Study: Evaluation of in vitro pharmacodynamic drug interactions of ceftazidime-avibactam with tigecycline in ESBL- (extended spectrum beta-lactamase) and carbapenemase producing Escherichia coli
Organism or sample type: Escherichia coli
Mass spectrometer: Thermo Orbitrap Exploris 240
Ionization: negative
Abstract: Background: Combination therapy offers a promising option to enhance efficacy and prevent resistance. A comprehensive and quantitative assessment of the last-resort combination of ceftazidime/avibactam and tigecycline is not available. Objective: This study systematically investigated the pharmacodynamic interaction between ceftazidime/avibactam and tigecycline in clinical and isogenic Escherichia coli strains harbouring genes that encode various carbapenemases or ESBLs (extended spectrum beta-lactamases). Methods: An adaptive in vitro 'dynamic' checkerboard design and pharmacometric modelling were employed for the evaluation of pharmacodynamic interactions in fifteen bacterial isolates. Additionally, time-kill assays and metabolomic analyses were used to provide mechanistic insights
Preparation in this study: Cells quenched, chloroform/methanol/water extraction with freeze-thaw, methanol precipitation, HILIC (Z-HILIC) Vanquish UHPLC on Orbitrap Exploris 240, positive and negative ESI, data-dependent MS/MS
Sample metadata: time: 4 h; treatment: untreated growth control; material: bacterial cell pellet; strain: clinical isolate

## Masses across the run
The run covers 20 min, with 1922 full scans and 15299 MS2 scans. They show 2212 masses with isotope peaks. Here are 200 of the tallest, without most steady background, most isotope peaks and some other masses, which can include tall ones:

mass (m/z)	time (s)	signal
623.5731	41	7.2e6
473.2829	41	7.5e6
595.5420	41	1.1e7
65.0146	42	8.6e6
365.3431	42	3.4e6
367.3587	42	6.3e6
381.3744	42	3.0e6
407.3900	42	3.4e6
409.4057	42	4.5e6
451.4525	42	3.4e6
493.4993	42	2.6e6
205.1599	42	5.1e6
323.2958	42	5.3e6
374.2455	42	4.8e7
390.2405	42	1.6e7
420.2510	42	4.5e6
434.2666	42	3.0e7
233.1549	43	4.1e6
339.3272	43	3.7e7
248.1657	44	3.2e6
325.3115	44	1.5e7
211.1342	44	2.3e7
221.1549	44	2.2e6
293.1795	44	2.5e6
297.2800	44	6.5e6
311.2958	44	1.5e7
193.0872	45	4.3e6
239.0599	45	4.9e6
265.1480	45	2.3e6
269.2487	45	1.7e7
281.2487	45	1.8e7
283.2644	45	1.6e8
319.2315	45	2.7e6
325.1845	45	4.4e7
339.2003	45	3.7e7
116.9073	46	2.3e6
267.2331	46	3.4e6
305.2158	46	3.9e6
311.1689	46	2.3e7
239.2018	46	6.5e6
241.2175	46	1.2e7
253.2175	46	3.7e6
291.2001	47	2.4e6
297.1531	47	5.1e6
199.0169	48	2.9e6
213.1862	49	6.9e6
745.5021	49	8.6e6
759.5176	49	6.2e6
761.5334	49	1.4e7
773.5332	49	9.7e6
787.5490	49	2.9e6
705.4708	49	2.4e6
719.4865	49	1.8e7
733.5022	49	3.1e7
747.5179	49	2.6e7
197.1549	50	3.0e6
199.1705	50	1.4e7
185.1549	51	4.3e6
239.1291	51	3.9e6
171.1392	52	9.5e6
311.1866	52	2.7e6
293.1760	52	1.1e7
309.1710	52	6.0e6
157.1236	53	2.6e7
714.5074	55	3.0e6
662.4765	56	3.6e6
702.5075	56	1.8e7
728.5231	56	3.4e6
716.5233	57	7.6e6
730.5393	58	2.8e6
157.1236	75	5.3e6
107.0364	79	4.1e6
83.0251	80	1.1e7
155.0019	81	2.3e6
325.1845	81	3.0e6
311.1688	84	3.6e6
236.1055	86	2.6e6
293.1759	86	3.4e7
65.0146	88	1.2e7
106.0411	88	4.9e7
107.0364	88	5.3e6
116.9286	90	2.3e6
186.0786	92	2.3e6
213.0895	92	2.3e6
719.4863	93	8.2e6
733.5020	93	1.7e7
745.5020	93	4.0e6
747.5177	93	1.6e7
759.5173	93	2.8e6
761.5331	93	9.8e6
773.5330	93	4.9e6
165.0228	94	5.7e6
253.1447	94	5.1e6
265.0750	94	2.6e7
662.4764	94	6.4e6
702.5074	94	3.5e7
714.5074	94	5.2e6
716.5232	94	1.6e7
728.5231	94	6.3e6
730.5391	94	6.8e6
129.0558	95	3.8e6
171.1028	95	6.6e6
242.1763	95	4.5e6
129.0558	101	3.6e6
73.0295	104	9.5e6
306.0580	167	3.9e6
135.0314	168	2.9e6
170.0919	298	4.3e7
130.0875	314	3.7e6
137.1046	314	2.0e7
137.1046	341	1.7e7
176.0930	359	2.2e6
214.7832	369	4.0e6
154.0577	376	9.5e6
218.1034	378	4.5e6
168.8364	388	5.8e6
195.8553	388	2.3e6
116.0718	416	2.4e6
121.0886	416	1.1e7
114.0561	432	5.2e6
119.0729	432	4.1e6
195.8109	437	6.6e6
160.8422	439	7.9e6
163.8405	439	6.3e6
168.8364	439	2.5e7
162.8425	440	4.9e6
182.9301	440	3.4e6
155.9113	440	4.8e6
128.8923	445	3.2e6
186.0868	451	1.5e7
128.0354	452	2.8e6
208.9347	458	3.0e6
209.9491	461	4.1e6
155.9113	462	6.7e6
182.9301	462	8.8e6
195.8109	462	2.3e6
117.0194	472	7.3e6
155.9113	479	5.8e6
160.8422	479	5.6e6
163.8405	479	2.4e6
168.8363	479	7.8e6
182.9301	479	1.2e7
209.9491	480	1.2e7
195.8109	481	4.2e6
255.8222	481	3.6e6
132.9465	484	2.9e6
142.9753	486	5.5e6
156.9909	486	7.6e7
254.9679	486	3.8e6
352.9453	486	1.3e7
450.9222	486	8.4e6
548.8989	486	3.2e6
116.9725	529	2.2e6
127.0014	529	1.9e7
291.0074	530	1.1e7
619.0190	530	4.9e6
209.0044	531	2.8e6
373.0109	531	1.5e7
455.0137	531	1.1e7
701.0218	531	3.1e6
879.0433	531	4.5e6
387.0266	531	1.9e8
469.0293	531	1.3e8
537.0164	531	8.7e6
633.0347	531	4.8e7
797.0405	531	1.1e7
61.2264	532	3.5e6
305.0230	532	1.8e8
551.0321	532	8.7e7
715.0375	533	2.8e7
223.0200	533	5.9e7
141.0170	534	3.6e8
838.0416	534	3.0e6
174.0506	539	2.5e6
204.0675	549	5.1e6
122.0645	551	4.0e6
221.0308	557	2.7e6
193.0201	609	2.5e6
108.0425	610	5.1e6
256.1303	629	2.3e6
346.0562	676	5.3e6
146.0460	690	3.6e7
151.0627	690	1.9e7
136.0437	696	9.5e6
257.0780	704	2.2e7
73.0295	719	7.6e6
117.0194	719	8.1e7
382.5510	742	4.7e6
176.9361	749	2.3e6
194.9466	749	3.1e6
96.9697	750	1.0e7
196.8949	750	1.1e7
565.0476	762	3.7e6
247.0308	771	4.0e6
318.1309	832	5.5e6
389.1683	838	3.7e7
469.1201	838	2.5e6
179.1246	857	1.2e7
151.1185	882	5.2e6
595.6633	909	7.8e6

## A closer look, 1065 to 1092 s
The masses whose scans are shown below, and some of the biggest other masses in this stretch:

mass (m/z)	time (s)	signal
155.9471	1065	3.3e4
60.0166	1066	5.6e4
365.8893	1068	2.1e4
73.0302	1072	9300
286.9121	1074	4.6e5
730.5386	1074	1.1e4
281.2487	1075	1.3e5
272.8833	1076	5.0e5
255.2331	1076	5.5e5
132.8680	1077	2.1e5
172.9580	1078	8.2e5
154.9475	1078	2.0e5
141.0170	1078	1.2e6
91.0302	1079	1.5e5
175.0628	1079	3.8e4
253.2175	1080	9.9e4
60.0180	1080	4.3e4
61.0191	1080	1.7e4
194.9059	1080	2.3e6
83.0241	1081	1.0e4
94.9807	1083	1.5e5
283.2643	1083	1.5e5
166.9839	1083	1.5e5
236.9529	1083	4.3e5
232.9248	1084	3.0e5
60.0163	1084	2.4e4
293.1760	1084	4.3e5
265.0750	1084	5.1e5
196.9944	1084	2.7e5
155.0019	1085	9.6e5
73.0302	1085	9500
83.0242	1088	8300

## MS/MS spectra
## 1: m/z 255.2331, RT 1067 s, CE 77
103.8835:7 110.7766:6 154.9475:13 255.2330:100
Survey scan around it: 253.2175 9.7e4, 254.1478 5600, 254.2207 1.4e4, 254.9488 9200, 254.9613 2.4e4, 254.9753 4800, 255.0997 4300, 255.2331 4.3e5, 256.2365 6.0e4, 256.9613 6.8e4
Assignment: The ion is C16H31O2-. A better scan would help confirm this.

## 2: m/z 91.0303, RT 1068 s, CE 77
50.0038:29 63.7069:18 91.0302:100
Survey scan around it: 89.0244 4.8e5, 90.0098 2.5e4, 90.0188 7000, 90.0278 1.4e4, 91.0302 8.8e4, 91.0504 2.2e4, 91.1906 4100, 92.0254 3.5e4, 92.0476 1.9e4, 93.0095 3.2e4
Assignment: Likely formula C5H4N2 ([M-H]-, ion C5H3N2-). A better scan would help confirm this. Confidence 0.91.
Possible structures for C5H4N2 [M-H]- (probability):
Pyrrole-2-carbonitrile, N#Cc1ccc[nH]1: 0.34
1H-pyrrole-3-carbonitrile, N#Cc1cc[nH]c1: 0.07
pent-2-enedinitrile, N#CC=CCC#N: 0.03
not listed: 0.56
Peak formulas, by exact mass:
91.0302 C5H3N2- precursor
50.0038 C3N- loss of C2H3N

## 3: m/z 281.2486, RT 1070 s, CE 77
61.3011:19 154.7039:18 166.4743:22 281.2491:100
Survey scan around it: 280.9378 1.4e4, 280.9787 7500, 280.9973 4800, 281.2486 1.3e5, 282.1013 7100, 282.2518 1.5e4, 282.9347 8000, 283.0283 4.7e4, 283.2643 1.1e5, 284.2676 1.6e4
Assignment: The ion is C18H33O2-. A better scan would help confirm this.

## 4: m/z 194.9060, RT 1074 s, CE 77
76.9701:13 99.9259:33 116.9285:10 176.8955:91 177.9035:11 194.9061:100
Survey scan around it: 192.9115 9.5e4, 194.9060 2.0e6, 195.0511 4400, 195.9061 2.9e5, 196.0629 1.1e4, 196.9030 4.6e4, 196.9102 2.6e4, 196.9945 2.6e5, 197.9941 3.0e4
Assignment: Reads as inorganic or metal-containing ion. Confidence 0.80.

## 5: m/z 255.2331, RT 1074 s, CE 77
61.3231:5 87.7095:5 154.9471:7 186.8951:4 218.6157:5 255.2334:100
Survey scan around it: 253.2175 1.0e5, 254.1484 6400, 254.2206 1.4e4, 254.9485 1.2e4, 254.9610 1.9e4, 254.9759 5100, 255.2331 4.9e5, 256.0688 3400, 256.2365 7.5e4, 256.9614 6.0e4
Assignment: The ion is C16H31O2-. A better scan would help confirm this.

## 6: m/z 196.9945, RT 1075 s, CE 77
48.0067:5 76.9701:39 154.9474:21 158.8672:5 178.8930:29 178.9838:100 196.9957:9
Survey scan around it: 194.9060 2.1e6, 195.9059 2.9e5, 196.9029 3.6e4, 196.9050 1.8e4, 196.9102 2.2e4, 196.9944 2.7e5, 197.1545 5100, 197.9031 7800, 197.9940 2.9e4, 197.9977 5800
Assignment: Reads as inorganic or metal-containing ion. Confidence 0.80.

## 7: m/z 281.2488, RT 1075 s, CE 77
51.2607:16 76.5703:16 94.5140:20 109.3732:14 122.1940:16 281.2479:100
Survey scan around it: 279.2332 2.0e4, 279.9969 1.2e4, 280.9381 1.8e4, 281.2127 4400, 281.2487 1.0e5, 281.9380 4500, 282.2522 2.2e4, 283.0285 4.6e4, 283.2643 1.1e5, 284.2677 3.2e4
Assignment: The ion is C18H33O2-. A better scan would help confirm this.

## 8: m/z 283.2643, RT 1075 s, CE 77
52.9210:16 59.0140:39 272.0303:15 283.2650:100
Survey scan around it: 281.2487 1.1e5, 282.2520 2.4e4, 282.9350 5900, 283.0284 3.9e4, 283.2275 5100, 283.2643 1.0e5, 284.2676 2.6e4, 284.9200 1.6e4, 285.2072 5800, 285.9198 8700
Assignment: Likely formula C18H36O2 ([M-H]-, ion C18H35O2-). Confidence 0.78.
Possible structures for C18H36O2 [M-H]- (probability):
Palmityl acetate, CCCCCCCCCCCCCCCCOC(C)=O: 0.34
not listed: 0.66
Peak formulas, by exact mass:
283.2650 C18H35O2- precursor
59.0140 C2H3O2-

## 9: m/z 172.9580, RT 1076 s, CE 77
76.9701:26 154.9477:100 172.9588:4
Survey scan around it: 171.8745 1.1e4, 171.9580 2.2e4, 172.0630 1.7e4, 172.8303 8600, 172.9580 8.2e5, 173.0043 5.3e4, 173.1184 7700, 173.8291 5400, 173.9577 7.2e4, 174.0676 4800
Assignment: Best ion formula, uncertain: C2H5O5S2-. A better scan would help confirm this. Confidence 0.70.
Peak formulas, by exact mass:
172.9588 C2H5O5S2- precursor
154.9477 C2H3O4S2- loss of H2O
76.9701 CHO2S- loss of CH4O3S

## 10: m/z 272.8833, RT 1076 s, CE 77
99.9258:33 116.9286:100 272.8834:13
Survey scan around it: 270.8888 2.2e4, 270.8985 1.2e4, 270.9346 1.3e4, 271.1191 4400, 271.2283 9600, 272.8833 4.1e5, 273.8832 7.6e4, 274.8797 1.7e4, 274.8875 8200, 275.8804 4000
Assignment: Reads as inorganic or metal-containing ion. A better scan would help confirm this. Confidence 0.78.

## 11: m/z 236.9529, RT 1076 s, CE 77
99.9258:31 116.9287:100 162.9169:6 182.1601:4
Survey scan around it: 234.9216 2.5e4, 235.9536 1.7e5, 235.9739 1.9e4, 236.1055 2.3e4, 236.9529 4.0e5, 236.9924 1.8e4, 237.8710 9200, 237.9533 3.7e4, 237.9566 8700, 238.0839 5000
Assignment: Reads as metal adduct ion. Confidence 0.53.

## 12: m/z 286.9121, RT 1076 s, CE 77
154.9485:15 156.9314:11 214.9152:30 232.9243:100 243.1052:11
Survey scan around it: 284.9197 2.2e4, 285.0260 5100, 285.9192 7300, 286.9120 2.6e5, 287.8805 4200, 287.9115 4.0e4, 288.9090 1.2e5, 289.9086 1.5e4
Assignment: Reads as inorganic or metal-containing ion. A better scan would help confirm this. Confidence 0.78.

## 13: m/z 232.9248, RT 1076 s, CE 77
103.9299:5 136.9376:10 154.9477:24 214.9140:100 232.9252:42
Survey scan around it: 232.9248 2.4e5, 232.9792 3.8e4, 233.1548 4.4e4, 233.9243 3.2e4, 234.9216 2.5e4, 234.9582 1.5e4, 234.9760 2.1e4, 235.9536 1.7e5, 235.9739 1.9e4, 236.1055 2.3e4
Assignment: Reads as inorganic or metal-containing ion. Confidence 0.80.

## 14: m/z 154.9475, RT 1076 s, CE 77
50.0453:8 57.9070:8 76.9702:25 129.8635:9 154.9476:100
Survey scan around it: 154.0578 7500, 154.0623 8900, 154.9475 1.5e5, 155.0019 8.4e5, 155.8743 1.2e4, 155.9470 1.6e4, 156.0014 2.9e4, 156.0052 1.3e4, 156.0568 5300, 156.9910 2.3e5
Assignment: Best ion formula, uncertain: C2H3O4S2-. A better scan would help confirm this. The spectrum may be mixed.

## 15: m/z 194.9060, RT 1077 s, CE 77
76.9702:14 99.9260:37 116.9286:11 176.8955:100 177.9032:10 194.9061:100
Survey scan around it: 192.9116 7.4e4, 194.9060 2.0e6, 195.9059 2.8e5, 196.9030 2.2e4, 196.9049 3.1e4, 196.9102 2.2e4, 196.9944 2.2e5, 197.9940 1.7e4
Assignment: Reads as inorganic or metal-containing ion. Confidence 0.80.

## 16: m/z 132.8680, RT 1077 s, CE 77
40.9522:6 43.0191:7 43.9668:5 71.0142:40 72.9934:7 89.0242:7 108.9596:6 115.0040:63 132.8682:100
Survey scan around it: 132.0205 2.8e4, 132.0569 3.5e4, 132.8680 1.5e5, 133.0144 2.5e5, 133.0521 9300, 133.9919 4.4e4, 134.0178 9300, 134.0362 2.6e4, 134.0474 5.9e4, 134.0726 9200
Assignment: No confident match or formula. The spectrum may be mixed.

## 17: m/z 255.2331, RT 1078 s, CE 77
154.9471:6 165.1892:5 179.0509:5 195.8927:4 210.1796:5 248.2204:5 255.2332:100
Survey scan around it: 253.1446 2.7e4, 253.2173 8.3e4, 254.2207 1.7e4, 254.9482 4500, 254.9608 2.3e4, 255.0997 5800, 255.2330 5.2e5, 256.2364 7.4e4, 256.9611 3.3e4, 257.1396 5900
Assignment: Best ion formula, uncertain: C16H31O2-.

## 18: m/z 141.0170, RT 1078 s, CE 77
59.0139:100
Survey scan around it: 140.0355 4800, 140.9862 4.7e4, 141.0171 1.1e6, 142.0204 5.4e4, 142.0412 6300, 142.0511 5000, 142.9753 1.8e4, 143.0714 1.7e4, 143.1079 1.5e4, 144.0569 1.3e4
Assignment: Best ion formula, uncertain: C4H6NaO4-. Another ion of the same compound would help confirm this. Confidence 0.85.
Peak formulas, by exact mass:
59.0139 C2H3O2- loss of C2H3NaO2

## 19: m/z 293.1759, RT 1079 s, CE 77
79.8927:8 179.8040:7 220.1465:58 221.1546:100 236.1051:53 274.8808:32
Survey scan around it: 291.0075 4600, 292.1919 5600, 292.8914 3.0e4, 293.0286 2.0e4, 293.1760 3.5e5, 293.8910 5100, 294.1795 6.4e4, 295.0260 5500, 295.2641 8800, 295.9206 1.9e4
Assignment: Ranked ion formulas (unconfirmed): C17H25O4- 0.88.

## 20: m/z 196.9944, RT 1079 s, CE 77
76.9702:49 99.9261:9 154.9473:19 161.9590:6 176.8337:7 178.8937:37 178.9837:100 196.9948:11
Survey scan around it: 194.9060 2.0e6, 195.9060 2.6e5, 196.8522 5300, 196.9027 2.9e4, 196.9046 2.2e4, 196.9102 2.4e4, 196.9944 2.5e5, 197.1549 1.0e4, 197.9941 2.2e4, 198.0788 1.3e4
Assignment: Reads as inorganic or metal-containing ion. Confidence 0.80.

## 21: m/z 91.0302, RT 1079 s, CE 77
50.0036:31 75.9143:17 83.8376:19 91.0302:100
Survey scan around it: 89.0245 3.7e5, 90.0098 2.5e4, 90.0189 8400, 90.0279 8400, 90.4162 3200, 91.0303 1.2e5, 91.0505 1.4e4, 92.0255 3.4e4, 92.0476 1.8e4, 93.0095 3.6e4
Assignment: The ion is C5H3N2-. A better scan would help confirm this.

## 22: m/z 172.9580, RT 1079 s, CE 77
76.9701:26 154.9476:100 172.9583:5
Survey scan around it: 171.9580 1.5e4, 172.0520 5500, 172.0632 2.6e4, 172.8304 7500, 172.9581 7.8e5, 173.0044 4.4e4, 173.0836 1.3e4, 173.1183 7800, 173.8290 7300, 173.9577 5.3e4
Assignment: Best ion formula, uncertain: C2H5O5S2-. A better scan would help confirm this. Confidence 0.70.
Peak formulas, by exact mass:
172.9583 C2H5O5S2- precursor
154.9476 C2H3O4S2- loss of H2O
76.9701 CHO2S- loss of CH4O3S

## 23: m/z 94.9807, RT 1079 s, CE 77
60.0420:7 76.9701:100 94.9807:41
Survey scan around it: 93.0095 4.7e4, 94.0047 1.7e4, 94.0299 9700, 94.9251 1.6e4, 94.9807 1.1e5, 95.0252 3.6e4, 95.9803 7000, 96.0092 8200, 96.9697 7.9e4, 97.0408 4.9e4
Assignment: Best ion formula, uncertain: CH3O3S-. Confidence 0.81.
Peak formulas, by exact mass:
94.9807 CH3O3S- precursor
76.9701 CHO2S- loss of H2O

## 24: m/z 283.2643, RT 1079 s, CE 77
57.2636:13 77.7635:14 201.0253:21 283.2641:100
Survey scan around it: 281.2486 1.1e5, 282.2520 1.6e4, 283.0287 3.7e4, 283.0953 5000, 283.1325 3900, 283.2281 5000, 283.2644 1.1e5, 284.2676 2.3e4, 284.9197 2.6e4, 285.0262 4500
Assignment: The ion is C18H35O2-. A better scan would help confirm this.

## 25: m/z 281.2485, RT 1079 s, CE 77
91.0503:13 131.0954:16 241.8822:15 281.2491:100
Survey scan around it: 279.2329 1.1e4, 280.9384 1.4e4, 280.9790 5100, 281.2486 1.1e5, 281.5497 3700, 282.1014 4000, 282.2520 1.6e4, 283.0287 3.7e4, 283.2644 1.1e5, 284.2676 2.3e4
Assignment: The ion is C18H33O2-.

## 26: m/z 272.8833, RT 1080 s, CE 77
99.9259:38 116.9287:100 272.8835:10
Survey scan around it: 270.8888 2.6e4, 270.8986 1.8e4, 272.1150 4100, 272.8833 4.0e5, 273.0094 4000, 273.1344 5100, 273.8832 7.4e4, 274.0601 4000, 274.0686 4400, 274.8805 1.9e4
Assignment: Reads as inorganic or metal-containing ion. Confidence 0.65.

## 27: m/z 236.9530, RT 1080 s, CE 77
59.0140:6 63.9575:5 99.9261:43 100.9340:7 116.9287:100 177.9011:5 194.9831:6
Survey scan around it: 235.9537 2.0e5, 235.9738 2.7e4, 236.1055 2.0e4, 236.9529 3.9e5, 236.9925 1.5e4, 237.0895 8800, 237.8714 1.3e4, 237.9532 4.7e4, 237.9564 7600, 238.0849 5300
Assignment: Reads as inorganic or metal-containing ion. A better scan would help confirm this. Confidence 0.78.

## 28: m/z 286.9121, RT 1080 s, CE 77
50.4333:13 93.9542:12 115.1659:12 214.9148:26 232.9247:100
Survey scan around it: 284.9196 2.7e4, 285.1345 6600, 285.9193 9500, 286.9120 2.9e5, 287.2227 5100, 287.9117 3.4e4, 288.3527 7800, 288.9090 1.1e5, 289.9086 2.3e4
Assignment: Reads as inorganic or metal-containing ion. A better scan would help confirm this. Confidence 0.78.

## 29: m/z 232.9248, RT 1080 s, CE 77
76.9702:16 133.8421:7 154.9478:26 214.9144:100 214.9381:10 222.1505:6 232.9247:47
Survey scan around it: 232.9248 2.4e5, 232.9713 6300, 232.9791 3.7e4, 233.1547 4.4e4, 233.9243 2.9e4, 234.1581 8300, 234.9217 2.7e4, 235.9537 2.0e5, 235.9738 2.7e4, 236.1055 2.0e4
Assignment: Reads as inorganic or metal-containing ion. Confidence 0.80.

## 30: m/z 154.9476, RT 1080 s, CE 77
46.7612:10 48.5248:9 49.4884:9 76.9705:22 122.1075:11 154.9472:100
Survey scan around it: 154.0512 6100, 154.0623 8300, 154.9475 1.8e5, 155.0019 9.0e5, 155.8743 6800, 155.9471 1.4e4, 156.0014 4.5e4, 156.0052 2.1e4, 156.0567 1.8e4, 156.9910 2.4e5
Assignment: Best ion formula, uncertain: C2H3O4S2-. A better scan would help confirm this. The spectrum may be mixed.

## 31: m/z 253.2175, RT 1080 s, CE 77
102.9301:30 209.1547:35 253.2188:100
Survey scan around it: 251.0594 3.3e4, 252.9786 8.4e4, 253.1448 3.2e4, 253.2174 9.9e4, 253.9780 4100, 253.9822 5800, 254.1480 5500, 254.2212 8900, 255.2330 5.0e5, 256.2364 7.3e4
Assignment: The ion is C16H29O2-. A better scan would help confirm this. Confidence 0.90. The spectrum may be mixed.
Peak formulas, by exact mass:
253.2188 C16H29O2- precursor
209.1547 C13H21O2- loss of C3H8

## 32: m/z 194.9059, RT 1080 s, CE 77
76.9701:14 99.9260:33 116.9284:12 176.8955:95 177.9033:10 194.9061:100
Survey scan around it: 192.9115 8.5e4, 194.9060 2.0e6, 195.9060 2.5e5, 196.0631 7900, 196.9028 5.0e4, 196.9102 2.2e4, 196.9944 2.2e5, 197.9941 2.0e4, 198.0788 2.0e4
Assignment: Reads as inorganic or metal-containing ion. Confidence 0.80.

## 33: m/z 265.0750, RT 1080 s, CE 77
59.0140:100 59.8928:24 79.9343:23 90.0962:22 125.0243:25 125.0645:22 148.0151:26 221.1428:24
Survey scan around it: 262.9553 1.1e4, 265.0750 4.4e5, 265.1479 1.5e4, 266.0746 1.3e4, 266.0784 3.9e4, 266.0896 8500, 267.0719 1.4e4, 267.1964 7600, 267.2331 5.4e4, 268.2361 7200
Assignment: The ion is C10H17O6S-. A better scan would help confirm this.

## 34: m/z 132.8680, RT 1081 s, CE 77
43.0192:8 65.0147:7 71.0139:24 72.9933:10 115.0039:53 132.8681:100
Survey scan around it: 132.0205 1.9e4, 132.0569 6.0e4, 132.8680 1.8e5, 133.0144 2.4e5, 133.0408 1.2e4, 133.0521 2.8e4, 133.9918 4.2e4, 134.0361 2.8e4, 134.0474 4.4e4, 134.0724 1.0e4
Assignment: No annotation. The spectrum may be mixed.

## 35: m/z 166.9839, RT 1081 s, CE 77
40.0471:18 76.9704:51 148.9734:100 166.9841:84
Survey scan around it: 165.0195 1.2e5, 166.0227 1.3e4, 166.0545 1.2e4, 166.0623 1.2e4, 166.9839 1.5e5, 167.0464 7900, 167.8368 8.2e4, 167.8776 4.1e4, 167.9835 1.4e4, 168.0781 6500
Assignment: Best ion formula, uncertain: C4H7O3S2-. A better scan would help confirm this. Confidence 0.76.
Peak formulas, by exact mass:
166.9841 C4H7O3S2- precursor
148.9734 C4H5O2S2- loss of H2O
76.9704 CHO2S- loss of C3H6OS

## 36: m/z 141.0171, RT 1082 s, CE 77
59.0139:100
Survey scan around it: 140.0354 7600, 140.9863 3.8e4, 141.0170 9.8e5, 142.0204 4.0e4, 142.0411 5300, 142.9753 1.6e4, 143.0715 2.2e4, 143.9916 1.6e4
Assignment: Best ion formula, uncertain: C4H6NaO4-. Another ion of the same compound would help confirm this. Confidence 0.84.
Peak formulas, by exact mass:
59.0139 C2H3O2- loss of C2H3NaO2

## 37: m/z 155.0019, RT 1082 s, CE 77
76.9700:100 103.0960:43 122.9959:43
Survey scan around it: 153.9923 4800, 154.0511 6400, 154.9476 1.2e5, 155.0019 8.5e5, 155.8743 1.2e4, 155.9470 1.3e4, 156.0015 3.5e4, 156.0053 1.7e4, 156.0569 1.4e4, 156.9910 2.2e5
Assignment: Best ion formula, uncertain: C3H7O5S-. Confidence 0.83.
Possible structures for C3H8O5S [M-H]- (probability):
methyl 2,2-dihydroxyethanesulfonate, COS(=O)(=O)CC(O)O: 0.14
2-hydroxypropan-2-yl hydrogen sulfate, CC(C)(O)OS(=O)(=O)O: 0.04
not listed: 0.82
Peak formulas, by exact mass:
76.9700 CHO2S- loss of C2H6O3

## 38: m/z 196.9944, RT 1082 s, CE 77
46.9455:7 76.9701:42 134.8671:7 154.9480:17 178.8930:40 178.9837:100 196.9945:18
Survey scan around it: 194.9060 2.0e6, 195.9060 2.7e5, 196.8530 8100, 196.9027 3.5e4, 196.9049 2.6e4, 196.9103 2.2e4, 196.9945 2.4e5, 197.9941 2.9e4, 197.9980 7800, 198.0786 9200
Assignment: Reads as inorganic or metal-containing ion. Confidence 0.80.

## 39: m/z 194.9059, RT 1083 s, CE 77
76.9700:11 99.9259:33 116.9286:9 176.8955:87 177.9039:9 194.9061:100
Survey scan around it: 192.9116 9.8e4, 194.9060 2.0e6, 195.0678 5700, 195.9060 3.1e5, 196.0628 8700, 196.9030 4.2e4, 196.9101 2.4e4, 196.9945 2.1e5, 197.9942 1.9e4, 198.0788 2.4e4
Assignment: Reads as inorganic or metal-containing ion. Confidence 0.80.

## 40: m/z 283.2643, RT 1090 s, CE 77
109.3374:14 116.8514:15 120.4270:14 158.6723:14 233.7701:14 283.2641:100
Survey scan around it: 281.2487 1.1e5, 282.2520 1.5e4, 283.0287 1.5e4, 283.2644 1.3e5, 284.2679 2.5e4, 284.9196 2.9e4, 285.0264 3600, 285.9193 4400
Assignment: The ion is C18H35O2-. A better scan would help confirm this.

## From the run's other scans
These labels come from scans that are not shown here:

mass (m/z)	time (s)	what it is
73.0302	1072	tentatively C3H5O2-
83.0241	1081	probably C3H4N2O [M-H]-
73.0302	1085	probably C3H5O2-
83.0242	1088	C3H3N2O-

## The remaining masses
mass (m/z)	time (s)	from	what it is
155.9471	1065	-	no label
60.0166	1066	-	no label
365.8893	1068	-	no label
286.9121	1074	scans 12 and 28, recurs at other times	probably an inorganic or metal-containing ion (perhaps background, or a peak's tail)
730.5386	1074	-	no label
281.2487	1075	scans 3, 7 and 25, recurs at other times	probably C18H33O2- (perhaps background, or a peak's tail)
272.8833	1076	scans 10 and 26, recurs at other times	probably an inorganic or metal-containing ion (perhaps background, or a peak's tail)
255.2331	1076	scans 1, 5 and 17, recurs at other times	probably C16H31O2- (perhaps background, or a peak's tail)
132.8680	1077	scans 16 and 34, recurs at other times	no label (perhaps background, or a peak's tail)
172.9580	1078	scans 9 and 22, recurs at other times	tentatively C2H5O5S2- (perhaps background, or a peak's tail)
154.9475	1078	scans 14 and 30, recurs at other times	tentatively C2H3O4S2- (the spectrum may be mixed) (perhaps background, or a peak's tail)
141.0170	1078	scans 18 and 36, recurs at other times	tentatively C4H6NaO4- (perhaps background, or a peak's tail)
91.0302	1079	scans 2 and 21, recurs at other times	probably C5H4N2 [M-H]- (perhaps background, or a peak's tail)
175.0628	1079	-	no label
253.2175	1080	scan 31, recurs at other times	probably C16H29O2- (the spectrum may be mixed) (perhaps background, or a peak's tail)
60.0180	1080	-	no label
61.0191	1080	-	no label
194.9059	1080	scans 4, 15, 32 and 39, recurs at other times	probably an inorganic or metal-containing ion (perhaps background, or a peak's tail)
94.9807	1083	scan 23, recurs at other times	tentatively CH3O3S- (perhaps background, or a peak's tail)
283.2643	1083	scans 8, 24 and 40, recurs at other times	probably C18H36O2 [M-H]- (perhaps background, or a peak's tail)
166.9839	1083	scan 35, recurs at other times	tentatively C4H7O3S2- (perhaps background, or a peak's tail)
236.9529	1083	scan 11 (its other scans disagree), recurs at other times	probably a metal adduct ion (perhaps background, or a peak's tail)
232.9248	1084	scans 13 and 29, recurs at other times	probably an inorganic or metal-containing ion (perhaps background, or a peak's tail)
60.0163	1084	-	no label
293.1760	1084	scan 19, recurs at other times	no label (perhaps background, or a peak's tail)
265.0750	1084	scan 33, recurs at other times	probably C10H17O6S- (perhaps background, or a peak's tail)
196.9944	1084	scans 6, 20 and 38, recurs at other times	probably an inorganic or metal-containing ion (perhaps background, or a peak's tail)
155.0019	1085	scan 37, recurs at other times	tentatively C3H7O5S- (perhaps background, or a peak's tail)